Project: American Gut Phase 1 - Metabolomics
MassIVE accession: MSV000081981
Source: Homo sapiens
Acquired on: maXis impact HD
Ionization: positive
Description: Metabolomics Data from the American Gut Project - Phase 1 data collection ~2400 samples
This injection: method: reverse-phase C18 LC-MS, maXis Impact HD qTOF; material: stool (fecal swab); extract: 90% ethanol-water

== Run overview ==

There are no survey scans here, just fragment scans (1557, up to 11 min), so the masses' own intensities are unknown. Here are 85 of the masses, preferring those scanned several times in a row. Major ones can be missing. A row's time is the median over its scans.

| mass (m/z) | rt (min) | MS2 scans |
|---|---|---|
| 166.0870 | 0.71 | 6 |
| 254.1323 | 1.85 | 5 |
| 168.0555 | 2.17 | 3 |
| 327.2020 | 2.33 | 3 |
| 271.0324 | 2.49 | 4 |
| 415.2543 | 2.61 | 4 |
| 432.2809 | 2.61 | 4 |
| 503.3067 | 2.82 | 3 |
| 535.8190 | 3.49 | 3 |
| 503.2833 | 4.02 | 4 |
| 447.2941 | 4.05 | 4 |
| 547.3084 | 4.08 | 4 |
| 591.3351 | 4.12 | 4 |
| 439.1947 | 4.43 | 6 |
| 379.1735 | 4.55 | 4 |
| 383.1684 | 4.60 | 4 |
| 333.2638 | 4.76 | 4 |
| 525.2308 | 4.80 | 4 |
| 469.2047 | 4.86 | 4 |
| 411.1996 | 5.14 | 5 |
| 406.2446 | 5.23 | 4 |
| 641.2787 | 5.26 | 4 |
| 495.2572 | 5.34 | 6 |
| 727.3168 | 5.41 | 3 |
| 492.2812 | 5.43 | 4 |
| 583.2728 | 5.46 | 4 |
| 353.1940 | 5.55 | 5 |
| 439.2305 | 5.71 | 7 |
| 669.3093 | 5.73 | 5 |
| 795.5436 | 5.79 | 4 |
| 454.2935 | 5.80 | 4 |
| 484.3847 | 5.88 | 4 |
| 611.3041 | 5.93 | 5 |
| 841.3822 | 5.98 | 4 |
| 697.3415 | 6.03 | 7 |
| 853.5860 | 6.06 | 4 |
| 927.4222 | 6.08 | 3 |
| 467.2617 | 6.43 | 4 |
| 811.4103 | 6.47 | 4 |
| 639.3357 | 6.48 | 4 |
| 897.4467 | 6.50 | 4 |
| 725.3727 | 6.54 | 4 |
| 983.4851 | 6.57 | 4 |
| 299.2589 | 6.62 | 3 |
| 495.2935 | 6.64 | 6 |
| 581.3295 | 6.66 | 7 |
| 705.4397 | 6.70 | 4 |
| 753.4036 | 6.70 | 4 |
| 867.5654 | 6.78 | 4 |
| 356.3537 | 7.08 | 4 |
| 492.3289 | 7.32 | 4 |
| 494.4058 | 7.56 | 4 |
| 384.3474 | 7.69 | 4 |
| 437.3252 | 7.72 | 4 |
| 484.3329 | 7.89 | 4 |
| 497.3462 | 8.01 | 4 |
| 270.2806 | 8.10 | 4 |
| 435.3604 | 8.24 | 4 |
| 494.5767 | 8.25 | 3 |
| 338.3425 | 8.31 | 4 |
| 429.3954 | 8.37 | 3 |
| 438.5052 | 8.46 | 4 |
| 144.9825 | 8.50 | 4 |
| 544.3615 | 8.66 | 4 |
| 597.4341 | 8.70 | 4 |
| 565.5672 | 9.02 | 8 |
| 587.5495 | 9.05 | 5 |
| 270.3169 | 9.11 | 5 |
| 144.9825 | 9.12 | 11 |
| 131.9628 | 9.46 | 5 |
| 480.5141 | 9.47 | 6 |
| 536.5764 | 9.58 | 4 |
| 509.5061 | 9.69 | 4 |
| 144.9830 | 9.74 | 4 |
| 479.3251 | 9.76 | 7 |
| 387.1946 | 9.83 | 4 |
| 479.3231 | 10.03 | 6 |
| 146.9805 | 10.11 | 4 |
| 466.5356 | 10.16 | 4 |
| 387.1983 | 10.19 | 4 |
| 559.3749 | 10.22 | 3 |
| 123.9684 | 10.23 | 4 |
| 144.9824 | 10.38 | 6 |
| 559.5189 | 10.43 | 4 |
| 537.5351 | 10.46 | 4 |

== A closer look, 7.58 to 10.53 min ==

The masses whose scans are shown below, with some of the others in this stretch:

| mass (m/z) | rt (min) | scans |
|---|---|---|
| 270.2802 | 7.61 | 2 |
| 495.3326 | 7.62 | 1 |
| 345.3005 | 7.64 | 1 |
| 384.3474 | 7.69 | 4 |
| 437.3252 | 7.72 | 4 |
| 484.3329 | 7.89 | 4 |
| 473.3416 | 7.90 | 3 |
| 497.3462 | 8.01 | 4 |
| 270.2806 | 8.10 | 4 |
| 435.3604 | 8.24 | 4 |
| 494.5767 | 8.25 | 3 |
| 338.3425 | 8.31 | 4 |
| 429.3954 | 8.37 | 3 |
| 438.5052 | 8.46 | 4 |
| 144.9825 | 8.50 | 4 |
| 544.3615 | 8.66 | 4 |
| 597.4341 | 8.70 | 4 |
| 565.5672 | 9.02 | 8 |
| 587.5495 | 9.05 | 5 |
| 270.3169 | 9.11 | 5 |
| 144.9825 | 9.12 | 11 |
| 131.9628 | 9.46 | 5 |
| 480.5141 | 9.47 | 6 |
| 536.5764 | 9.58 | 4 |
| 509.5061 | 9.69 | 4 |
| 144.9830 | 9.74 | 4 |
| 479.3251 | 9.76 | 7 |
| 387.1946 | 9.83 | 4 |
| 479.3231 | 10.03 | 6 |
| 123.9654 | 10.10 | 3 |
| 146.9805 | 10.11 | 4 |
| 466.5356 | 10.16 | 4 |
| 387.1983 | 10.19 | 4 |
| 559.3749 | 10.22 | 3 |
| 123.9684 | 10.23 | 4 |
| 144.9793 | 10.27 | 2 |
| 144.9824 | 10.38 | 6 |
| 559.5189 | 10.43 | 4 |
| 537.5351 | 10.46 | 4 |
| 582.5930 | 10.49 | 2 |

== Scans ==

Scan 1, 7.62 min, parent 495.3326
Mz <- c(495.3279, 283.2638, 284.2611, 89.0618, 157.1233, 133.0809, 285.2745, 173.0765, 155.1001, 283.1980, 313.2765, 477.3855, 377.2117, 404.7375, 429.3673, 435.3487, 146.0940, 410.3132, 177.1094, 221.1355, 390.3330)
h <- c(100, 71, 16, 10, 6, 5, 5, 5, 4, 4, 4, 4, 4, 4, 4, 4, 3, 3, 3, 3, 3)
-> Ion formula probably C28H47O7+. This scan alone may not settle the call. (p = 0.81).
Peaks:
495.3279 precursor
283.2638 C18H35O2+

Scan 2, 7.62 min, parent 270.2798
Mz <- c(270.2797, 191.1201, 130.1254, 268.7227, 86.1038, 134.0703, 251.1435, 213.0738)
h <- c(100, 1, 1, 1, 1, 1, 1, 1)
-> Ion formula C17H36NO+; adduct and structure open. This scan alone may not settle the call.

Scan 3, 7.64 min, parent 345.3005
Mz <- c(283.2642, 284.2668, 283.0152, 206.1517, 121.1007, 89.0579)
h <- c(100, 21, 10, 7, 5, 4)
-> Likely 2-(2-hydroxyethoxy)ethyl hexadecanoate, CCCCCCCCCCCCCCCC(=O)OCCOCCO or a close isomer (C20H40O4, [M+H]+). (p = 0.76). Likely class: Fatty Acyls.
Peaks:
283.2642 C18H35O2+
121.1007 C9H13+

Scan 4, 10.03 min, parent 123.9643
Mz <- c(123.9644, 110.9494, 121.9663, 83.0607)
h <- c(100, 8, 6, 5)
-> Reads as inorganic or metal-containing ion. This scan alone may not settle the call. (p = 0.58)

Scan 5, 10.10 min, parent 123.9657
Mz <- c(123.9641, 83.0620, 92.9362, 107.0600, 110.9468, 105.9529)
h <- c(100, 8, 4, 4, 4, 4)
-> Reads as inorganic or metal-containing ion. This scan alone may not settle the call. (p = 0.68)

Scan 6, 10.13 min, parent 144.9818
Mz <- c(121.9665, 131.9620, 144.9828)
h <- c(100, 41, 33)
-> Reads as inorganic or metal-containing ion. (p = 0.80)

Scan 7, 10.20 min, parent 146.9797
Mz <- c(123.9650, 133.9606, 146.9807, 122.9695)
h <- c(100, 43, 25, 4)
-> Reads as inorganic or metal-containing ion. (p = 0.80)

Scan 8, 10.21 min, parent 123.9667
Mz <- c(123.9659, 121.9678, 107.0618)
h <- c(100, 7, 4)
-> Reads as inorganic or metal-containing ion. This scan alone may not settle the call. (p = 0.69)

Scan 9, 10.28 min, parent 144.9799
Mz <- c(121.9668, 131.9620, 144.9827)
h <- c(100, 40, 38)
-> Reads as inorganic or metal-containing ion. (p = 0.80)

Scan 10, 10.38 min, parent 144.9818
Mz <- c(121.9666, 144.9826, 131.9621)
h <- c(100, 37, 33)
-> Reads as inorganic or metal-containing ion. (p = 0.80)

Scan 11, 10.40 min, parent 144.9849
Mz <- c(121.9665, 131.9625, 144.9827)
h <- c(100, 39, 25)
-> Reads as inorganic or metal-containing ion. This scan alone may not settle the call. (p = 0.67)

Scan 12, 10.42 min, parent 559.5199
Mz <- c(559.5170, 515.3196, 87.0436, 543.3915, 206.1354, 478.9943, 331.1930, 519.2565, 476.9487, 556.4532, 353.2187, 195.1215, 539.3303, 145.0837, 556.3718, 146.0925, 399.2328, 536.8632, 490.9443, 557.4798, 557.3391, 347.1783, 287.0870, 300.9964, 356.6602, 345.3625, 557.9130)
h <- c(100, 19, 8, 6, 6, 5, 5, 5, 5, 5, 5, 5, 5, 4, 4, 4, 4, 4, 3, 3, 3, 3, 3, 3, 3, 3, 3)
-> Ion formula probably C34H68N2NaO2+. This ion alone may not settle the call.

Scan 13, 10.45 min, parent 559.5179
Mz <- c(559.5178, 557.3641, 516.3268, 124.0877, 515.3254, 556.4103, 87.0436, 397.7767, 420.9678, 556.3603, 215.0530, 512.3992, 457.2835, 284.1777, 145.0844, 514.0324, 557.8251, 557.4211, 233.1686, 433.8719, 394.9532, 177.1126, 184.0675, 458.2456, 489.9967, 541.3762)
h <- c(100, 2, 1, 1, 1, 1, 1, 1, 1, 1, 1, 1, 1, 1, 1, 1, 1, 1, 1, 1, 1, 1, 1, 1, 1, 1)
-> Ion formula C34H68N2NaO2+; adduct and structure open. This ion alone may not settle the call.

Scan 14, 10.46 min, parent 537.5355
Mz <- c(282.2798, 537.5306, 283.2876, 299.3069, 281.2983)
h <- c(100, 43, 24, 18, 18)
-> Tentatively N-[2-(hexadecanoylamino)ethyl]hexadecanamide, CCCCCCCCCCCCCCCC(=O)NCCNC(=O)CCCCCCCCCCCCCCC or a related isomer (C34H68N2O2, [M+H]+). (p = 0.63). Likely class: Fatty Acyls. This scan alone may not settle the call.
Peaks:
537.5306 precursor
299.3069 C18H39N2O+
282.2798 C18H36NO+

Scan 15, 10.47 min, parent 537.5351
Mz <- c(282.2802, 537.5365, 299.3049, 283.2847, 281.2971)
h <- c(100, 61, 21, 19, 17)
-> Tentatively N-[2-(hexadecanoylamino)ethyl]hexadecanamide, CCCCCCCCCCCCCCCC(=O)NCCNC(=O)CCCCCCCCCCCCCCC or a related isomer (C34H68N2O2, [M+H]+). (p = 0.68).
Peaks:
537.5365 precursor
299.3049 C18H39N2O+
282.2802 C18H36NO+

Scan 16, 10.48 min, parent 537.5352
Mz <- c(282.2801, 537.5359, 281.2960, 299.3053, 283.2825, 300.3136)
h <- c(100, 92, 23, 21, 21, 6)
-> Tentatively N-[2-(hexadecanoylamino)ethyl]hexadecanamide, CCCCCCCCCCCCCCCC(=O)NCCNC(=O)CCCCCCCCCCCCCCC or a related isomer (C34H68N2O2, [M+H]+). (p = 0.68). Likely class: Fatty Acyls.
Peaks:
537.5359 precursor
299.3053 C18H39N2O+
282.2801 C18H36NO+
281.2960 C18H37N2+

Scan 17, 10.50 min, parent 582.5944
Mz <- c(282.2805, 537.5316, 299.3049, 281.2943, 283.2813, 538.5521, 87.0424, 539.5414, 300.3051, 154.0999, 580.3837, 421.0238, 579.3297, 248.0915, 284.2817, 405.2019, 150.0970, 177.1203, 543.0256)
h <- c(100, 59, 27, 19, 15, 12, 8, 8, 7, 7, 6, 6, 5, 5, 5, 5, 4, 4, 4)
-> Ion formula probably C36H76N3O2+. This scan alone may not settle the call. (p = 0.81).
Peaks:
538.5521 C35H72NO2+
537.5316 C34H69N2O2+
299.3049 C18H39N2O+
281.2943 C18H37N2+

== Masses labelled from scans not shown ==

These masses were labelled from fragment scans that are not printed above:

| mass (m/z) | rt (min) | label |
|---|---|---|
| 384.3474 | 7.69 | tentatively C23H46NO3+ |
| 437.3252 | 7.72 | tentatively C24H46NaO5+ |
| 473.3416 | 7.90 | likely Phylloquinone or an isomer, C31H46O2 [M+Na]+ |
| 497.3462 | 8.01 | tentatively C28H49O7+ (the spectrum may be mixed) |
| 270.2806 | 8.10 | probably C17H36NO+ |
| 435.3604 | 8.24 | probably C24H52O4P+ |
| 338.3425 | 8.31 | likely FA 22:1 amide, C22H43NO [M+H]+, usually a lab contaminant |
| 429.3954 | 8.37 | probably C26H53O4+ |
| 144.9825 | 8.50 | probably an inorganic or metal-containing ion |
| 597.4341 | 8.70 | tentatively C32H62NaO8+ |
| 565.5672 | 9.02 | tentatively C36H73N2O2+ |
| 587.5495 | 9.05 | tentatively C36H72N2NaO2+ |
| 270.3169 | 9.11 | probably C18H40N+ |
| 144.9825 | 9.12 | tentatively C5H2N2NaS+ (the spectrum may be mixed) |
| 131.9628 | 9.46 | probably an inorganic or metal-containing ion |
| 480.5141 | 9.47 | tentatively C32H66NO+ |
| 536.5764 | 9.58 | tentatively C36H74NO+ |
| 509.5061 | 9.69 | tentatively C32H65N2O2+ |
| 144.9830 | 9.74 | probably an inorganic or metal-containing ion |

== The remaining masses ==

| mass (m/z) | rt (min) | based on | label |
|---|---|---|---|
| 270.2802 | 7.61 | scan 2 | probably C17H36NO+ |
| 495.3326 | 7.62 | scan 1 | tentatively C28H47O7+ |
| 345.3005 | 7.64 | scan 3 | likely 2-(2-hydroxyethoxy)ethyl hexadecanoate or an isomer, C20H40O4 [M+H]+, usually a lab contaminant |
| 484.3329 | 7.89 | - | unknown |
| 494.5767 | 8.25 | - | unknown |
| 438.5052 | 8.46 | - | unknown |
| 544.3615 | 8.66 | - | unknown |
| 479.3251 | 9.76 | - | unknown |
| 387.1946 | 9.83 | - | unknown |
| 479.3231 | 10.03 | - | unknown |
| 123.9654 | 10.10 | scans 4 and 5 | probably an inorganic or metal-containing ion |
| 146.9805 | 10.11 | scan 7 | probably an inorganic or metal-containing ion |
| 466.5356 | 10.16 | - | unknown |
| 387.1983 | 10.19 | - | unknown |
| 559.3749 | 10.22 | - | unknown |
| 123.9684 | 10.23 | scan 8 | probably an inorganic or metal-containing ion |
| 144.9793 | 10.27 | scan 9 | probably an inorganic or metal-containing ion |
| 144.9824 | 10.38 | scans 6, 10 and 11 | probably an inorganic or metal-containing ion |
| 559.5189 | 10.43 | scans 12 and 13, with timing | probably [M+Na]+ of the molecule that gives 537.5351 (tentatively N-[2-(hexadecanoylamino)ethyl]hexadecanamide or an isomer), usually a lab contaminant |
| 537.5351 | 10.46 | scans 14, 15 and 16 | tentatively N-[2-(hexadecanoylamino)ethyl]hexadecanamide or an isomer, C34H68N2O2 [M+H]+, usually a lab contaminant |
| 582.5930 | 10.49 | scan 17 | tentatively C36H76N3O2+ |

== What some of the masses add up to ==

- At 10.46 min, 2 masses probably come from one molecule, tentatively N-[2-(hexadecanoylamino)ethyl]hexadecanamide or an isomer (C34H68N2O2), usually a lab contaminant: 537.5351 [M+H]+ and 559.5189 [M+Na]+.